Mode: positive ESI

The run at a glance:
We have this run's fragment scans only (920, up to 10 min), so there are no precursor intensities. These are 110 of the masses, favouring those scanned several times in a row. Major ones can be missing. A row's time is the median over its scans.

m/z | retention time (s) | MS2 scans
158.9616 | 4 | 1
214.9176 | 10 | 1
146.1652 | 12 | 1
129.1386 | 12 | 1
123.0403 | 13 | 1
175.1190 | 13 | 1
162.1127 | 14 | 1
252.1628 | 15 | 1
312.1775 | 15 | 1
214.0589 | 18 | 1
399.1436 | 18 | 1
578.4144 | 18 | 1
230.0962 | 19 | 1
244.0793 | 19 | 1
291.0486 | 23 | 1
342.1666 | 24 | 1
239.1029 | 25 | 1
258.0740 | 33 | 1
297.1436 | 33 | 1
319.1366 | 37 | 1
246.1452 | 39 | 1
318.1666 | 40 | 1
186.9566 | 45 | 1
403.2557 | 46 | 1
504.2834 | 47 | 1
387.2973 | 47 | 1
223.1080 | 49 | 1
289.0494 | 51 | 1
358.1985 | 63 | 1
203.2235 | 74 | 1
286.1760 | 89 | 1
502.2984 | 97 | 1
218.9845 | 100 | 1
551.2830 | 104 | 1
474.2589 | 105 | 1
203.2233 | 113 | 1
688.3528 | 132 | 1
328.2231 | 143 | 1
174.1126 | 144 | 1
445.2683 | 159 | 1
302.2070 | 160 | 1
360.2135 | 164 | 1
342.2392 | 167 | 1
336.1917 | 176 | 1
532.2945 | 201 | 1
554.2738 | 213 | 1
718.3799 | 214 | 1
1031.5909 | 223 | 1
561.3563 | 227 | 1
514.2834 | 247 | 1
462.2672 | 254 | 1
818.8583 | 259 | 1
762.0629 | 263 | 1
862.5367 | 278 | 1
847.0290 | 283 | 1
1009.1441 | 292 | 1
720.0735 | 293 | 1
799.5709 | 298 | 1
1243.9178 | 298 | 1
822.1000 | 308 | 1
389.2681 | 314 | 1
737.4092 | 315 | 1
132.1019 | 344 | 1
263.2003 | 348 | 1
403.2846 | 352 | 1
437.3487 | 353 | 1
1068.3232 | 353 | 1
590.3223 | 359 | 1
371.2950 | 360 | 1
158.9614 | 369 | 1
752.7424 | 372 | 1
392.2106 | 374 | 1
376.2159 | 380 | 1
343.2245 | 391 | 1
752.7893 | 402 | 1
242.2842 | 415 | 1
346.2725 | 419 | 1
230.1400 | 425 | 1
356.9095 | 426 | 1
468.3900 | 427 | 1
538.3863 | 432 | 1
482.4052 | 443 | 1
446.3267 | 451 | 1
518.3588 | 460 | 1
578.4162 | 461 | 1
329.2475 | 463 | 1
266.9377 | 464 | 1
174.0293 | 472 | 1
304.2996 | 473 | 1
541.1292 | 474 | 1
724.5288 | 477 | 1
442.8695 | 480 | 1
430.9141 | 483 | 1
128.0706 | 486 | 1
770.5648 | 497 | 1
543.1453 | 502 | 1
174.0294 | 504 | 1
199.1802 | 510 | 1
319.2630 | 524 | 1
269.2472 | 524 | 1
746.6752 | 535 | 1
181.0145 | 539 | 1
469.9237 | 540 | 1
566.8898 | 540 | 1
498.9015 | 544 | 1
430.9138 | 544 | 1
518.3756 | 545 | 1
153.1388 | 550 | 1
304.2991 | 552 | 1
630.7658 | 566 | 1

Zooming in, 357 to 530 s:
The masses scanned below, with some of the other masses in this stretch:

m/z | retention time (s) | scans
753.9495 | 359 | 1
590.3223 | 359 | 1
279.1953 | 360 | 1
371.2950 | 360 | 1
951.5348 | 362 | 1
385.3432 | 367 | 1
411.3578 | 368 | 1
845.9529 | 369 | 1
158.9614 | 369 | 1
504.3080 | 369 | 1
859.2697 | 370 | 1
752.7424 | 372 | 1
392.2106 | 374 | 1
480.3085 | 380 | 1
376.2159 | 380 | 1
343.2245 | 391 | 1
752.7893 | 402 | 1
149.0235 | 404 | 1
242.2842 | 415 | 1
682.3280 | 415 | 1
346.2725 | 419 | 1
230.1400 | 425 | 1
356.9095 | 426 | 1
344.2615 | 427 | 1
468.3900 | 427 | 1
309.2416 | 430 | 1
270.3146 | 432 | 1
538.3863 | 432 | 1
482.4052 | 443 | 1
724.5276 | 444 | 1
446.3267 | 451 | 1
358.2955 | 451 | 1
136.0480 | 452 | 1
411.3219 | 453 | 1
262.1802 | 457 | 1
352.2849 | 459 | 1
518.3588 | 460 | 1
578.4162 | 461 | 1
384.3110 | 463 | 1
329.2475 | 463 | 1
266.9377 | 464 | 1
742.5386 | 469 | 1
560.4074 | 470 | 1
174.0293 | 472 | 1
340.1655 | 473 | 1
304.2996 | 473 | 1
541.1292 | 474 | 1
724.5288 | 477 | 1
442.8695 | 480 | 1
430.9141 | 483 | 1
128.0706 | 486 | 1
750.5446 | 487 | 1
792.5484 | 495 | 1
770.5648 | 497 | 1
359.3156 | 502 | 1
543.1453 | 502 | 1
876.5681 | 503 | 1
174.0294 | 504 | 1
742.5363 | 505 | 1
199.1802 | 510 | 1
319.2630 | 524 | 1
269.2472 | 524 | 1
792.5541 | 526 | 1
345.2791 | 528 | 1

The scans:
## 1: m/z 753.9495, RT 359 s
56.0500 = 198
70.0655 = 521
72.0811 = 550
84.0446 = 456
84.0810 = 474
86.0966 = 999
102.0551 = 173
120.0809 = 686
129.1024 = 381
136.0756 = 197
Small ions: 129.1024 C6H13N2O+, 120.0809 C8H10N+, 102.0551 C4H8NO2+, 86.0966 C5H12N+, 84.0810 C5H10N+, 84.0446 C4H6NO+, 72.0811 C4H10N+, 70.0655 C4H8N+, 56.0500 C3H6N+. Commonly read as 120.0809 (phenylalanine immonium), 86.0966 (leucine or isoleucine immonium), 84.0810 (lysine or pipecolate immonium), though other structures fit. Formula: undetermined. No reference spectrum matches.

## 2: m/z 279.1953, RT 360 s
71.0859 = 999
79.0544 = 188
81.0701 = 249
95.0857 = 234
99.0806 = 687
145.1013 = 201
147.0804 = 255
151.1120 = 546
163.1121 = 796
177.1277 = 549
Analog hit: FA 18:3;O | [M+H]+ | delta -16.0313 | -CH4. That gives C17H26O3 ([M+H]+). The formula is firmer than the structure.
Fragment ions:
71.0859: C5H11+
79.0544: C6H7+
81.0701: C6H9+
95.0857: C7H11+
99.0806: C6H11O+
145.1013: C11H13+
147.0804: C10H11O+
151.1120: C10H15O+
163.1121: C11H15O+
177.1277: C12H17O+

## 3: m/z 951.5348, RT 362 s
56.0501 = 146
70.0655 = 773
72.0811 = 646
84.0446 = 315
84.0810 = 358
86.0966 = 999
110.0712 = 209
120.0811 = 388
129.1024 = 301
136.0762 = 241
Small ions: 136.0762 C8H10NO+, 129.1024 C6H13N2O+, 120.0811 C8H10N+, 110.0712 C5H8N3+, 86.0966 C5H12N+, 84.0810 C5H10N+, 84.0446 C4H6NO+, 72.0811 C4H10N+, 70.0655 C4H8N+, 56.0501 C3H6N+. Commonly read as 136.0762 (tyrosine immonium), 120.0811 (phenylalanine immonium), 110.0712 (histidine immonium), though other structures fit. Formula: undetermined. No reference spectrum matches.

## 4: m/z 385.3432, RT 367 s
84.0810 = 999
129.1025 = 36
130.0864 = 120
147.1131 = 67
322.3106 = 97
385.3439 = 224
C22H45N2O3+; most likely C22H44N2O3 as [M+H]+. No structure assigned. Likely class: Carboxylic acids and derivatives.
Chance of each structure for C22H44N2O3 [M+H]+:
2-amino-6-(hexadecanoylamino)hexanoic acid, CCCCCCCCCCCCCCCC(=O)NCCCCC(N)C(=O)O 0.18
Lys-C16:0, CCCCCCCCCCCCCCCC(=O)NC(CCCCN)C(=O)O 0.12
none of these 0.70
Fragment ions:
84.0810: C5H10N+
130.0864: C6H12NO2+
147.1131: C6H15N2O2+
322.3106: C21H40NO+ loss of CH5NO2
385.3439: precursor

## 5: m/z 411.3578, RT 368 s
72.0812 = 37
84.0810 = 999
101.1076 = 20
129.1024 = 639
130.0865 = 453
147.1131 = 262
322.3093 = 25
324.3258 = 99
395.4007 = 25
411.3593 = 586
C24H47N2O3+; most likely C24H46N2O3 as [M+H]+. No structure assigned. Likely class: Carboxylic acids and derivatives.
Fragment ions:
84.0810: C5H10N+
129.1024: C6H13N2O+
130.0865: C6H12NO2+
147.1131: C6H15N2O2+
324.3258: C21H42NO+ loss of C3H5NO2
411.3593: precursor

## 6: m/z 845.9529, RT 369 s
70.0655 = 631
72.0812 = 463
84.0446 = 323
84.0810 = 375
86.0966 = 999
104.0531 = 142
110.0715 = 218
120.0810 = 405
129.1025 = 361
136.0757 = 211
Small ions: 136.0757 C8H10NO+, 129.1025 C6H13N2O+, 120.0810 C8H10N+, 110.0715 C5H8N3+, 86.0966 C5H12N+, 84.0810 C5H10N+, 84.0446 C4H6NO+, 72.0812 C4H10N+, 70.0655 C4H8N+. Commonly read as 136.0757 (tyrosine immonium), 120.0810 (phenylalanine immonium), 110.0715 (histidine immonium), though other structures fit. Formula: undetermined. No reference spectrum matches.

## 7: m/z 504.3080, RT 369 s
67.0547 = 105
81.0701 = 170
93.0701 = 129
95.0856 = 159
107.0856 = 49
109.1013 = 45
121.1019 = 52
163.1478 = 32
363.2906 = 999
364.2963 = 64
LPE 20:3, C25H46NO7P, [M+H]+; lysophosphatidylethanolamine by its class-specific fragments.
Fragment ions:
67.0547: C5H7+
81.0701: C6H9+
93.0701: C7H9+
95.0856: C7H11+
107.0856: C8H11+
109.1013: C8H13+
121.1019: C9H13+
363.2906: C23H39O3+

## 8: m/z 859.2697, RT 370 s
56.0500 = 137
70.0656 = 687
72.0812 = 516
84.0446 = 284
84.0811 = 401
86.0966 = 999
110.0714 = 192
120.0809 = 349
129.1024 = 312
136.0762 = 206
Small ions: 136.0762 C8H10NO+, 129.1024 C6H13N2O+, 120.0809 C8H10N+, 110.0714 C5H8N3+, 86.0966 C5H12N+, 84.0811 C5H10N+, 84.0446 C4H6NO+, 72.0812 C4H10N+, 70.0656 C4H8N+, 56.0500 C3H6N+. Commonly read as 136.0762 (tyrosine immonium), 120.0809 (phenylalanine immonium), 110.0714 (histidine immonium), though other structures fit. Formula: undetermined. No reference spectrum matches.

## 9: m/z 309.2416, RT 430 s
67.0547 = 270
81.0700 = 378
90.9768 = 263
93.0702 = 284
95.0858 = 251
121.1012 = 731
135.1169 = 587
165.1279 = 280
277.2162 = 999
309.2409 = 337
Composition C19H33O3+; not identified further. Likely class: Fatty Acyls.
Fragment ions:
67.0547: C5H7+
81.0700: C6H9+
93.0702: C7H9+
95.0858: C7H11+
121.1012: C9H13+
135.1169: C10H15+
165.1279: C11H17O+
277.2162: C18H29O2+ loss of CH4O
309.2409: precursor

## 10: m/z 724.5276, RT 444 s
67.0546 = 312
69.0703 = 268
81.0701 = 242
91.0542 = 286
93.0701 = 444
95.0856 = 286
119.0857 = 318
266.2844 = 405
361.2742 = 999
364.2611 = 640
Composition C41H75NO7P+; not identified further.
Fragment ions:
67.0546: C5H7+
69.0703: C5H9+
81.0701: C6H9+
91.0542: C7H7+
93.0701: C7H9+
95.0856: C7H11+
119.0857: C9H11+
266.2844: C18H36N+
361.2742: C23H37O3+
364.2611: C18H39NO4P+

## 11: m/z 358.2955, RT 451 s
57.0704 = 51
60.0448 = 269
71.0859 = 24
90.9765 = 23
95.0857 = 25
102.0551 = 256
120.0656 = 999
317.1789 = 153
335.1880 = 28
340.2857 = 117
Composition C20H40NO4+; not identified further. Likely class: Carboxylic acids and derivatives.
Fragment ions:
57.0704: C4H9+
60.0448: C2H6NO+
102.0551: C4H8NO2+
120.0656: C4H10NO3+
340.2857: C20H38NO3+ loss of H2O

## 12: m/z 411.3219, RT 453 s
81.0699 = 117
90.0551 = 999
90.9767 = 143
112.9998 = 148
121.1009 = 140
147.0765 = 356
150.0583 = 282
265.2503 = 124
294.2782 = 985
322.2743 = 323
C23H43N2O4+; most likely C23H42N2O4 as [M+H]+. No structure assigned. Likely class: Carboxylic acids and derivatives.
Fragment ions:
81.0699: C6H9+
90.0551: C3H8NO2+
121.1009: C9H13+
147.0765: C5H11N2O3+
294.2782: C19H36NO+
322.2743: C20H36NO2+ loss of C3H7NO2

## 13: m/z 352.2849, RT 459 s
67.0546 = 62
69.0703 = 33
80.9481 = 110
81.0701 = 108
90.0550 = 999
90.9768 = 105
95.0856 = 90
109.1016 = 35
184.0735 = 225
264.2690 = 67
Tentative: FA 18:2 amide of alanine (C21H37NO3, [M+H]+). Belongs to N-acyl amide.
Fragment ions:
67.0546: C5H7+
69.0703: C5H9+
81.0701: C6H9+
90.0550: C3H8NO2+
95.0856: C7H11+
109.1016: C8H13+
264.2690: C18H34N+ loss of C3H4O3

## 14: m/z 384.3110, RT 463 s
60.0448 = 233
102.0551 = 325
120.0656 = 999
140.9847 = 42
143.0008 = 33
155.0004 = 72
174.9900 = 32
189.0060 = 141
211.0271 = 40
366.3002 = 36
Composition C22H42NO4+; not identified further. Likely class: Carboxylic acids and derivatives.
Fragment ions:
60.0448: C2H6NO+
102.0551: C4H8NO2+
120.0656: C4H10NO3+

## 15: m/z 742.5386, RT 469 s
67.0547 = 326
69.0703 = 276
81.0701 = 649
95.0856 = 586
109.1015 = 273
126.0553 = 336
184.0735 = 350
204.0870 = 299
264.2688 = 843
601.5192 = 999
Composition C41H77NO8P+; not identified further. Likely class: Glycerophospholipids.
Fragment ions:
67.0547: C5H7+
69.0703: C5H9+
81.0701: C6H9+
95.0856: C7H11+
109.1015: C8H13+
126.0553: C6H8NO2+
184.0735: C5H15NO4P+
204.0870: C8H14NO5+
264.2688: C18H34N+
601.5192: C39H69O4+

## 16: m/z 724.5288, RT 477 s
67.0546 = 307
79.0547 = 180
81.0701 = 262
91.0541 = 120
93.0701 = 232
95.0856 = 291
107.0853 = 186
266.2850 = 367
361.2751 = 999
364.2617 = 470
Composition C41H75NO7P+; not identified further. Likely class: Glycerophospholipids.
Fragment ions:
67.0546: C5H7+
79.0547: C6H7+
81.0701: C6H9+
91.0541: C7H7+
93.0701: C7H9+
95.0856: C7H11+
107.0853: C8H11+
266.2850: C18H36N+
361.2751: C23H37O3+
364.2617: C18H39NO4P+

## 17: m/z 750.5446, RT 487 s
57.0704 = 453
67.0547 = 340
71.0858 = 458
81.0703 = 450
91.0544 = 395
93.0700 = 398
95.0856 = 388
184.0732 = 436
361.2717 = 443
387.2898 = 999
Composition C43H77NO7P+; not identified further. Likely class: Glycerophospholipids.
Fragment ions:
57.0704: C4H9+
67.0547: C5H7+
71.0858: C5H11+
81.0703: C6H9+
91.0544: C7H7+
93.0700: C7H9+
95.0856: C7H11+
184.0732: C5H15NO4P+
387.2898: C25H39O3+

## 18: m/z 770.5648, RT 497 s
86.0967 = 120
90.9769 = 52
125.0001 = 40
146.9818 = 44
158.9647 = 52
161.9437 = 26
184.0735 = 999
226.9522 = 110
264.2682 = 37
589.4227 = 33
C43H81NO8P+; most likely C43H80NO8P as [M+H]+. No structure assigned. Likely class: Glycerophospholipids.
Fragment ions:
86.0967: C5H12N+
184.0735: C5H15NO4P+

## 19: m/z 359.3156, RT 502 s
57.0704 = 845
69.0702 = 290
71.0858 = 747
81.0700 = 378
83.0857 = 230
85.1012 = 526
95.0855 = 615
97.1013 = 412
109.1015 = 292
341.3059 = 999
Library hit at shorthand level: MG 18:0 | C21H42O4 | [M+H]+. Branching and the place of the chain on the backbone are not determined.
Fragment ions:
57.0704: C4H9+
69.0702: C5H9+
71.0858: C5H11+
81.0700: C6H9+
83.0857: C6H11+
85.1012: C6H13+
95.0855: C7H11+
97.1013: C7H13+
109.1015: C8H13+
341.3059: C21H41O3+ loss of H2O

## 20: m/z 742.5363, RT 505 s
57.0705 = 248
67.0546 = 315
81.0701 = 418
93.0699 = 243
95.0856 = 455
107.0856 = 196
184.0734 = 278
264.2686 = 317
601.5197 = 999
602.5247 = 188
Composition C41H77NO8P+; not identified further. Likely class: Glycerophospholipids.
Fragment ions:
57.0705: C4H9+
67.0546: C5H7+
81.0701: C6H9+
93.0699: C7H9+
95.0856: C7H11+
107.0856: C8H11+
184.0734: C5H15NO4P+
264.2686: C18H34N+
601.5197: C39H69O4+

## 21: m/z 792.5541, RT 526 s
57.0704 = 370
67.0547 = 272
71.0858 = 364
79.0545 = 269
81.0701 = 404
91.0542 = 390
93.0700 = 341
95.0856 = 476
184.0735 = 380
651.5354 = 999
Composition C45H79NO8P+; not identified further. Likely class: Glycerophospholipids.
Fragment ions:
57.0704: C4H9+
67.0547: C5H7+
71.0858: C5H11+
79.0545: C6H7+
81.0701: C6H9+
91.0542: C7H7+
93.0700: C7H9+
95.0856: C7H11+
184.0735: C5H15NO4P+
651.5354: C43H71O4+

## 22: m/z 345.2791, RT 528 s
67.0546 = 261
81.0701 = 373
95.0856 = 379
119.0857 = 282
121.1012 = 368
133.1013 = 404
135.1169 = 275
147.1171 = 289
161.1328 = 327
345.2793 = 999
Composition C23H37O2+; not identified further.
Fragment ions:
67.0546: C5H7+
81.0701: C6H9+
95.0856: C7H11+
119.0857: C9H11+
121.1012: C9H13+
133.1013: C10H13+
135.1169: C10H15+
147.1171: C11H15+
161.1328: C12H17+
345.2793: precursor

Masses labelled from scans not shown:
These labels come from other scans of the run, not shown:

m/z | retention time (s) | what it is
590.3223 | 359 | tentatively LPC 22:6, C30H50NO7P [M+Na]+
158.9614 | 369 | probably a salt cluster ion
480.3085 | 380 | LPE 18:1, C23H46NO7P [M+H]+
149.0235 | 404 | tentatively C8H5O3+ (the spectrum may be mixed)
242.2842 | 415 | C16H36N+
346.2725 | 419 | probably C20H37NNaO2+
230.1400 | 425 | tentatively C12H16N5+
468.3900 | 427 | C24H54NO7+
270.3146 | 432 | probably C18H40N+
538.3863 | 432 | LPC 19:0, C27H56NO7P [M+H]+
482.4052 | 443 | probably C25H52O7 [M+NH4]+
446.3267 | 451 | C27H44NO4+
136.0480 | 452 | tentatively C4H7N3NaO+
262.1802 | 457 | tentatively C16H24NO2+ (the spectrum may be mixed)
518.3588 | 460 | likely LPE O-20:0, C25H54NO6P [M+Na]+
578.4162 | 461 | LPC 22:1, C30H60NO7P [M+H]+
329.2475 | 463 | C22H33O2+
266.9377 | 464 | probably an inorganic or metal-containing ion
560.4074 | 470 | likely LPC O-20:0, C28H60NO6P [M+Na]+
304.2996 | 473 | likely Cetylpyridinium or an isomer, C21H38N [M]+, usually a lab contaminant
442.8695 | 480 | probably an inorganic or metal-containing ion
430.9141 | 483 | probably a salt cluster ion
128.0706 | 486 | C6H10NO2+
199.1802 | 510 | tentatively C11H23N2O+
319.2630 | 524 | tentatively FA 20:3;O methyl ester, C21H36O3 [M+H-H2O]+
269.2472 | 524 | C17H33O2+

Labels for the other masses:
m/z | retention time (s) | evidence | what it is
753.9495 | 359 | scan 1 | unknown
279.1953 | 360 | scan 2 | probably C17H26O3 [M+H]+
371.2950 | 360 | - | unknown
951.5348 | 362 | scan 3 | unknown
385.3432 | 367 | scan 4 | probably C22H44N2O3 [M+H]+
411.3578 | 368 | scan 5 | probably C24H46N2O3 [M+H]+
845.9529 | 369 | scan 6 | unknown
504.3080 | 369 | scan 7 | LPE 20:3, C25H46NO7P [M+H]+
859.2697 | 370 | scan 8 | unknown
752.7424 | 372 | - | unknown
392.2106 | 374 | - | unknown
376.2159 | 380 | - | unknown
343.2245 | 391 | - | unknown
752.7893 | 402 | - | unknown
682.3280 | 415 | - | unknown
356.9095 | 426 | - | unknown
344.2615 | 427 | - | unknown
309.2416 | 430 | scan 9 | C19H33O3+
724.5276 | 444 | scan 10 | C41H75NO7P+
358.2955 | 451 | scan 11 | C20H40NO4+
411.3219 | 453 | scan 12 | probably C23H42N2O4 [M+H]+
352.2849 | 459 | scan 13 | tentatively FA 18:2 amide of alanine or an isomer, C21H37NO3 [M+H]+
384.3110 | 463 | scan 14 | C22H42NO4+
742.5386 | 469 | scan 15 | C41H77NO8P+
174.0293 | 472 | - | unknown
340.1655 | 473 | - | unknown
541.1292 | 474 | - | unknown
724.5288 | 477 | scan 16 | C41H75NO7P+
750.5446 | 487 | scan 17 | C43H77NO7P+
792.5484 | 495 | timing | probably [M+Na]+ of the molecule that gives 770.5648 (C43H80NO8P)
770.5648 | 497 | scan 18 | probably C43H80NO8P [M+H]+
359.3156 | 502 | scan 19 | putatively MG 18:0, C21H42O4 [M+H]+
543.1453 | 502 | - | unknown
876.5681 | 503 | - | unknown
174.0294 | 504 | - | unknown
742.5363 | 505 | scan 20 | C41H77NO8P+
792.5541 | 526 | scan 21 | C45H79NO8P+
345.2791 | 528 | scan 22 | C23H37O2+

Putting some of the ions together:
- At 497 s, 2 masses probably come from one molecule, C43H80NO8P: 770.5648 [M+H]+ and 792.5484 [M+Na]+.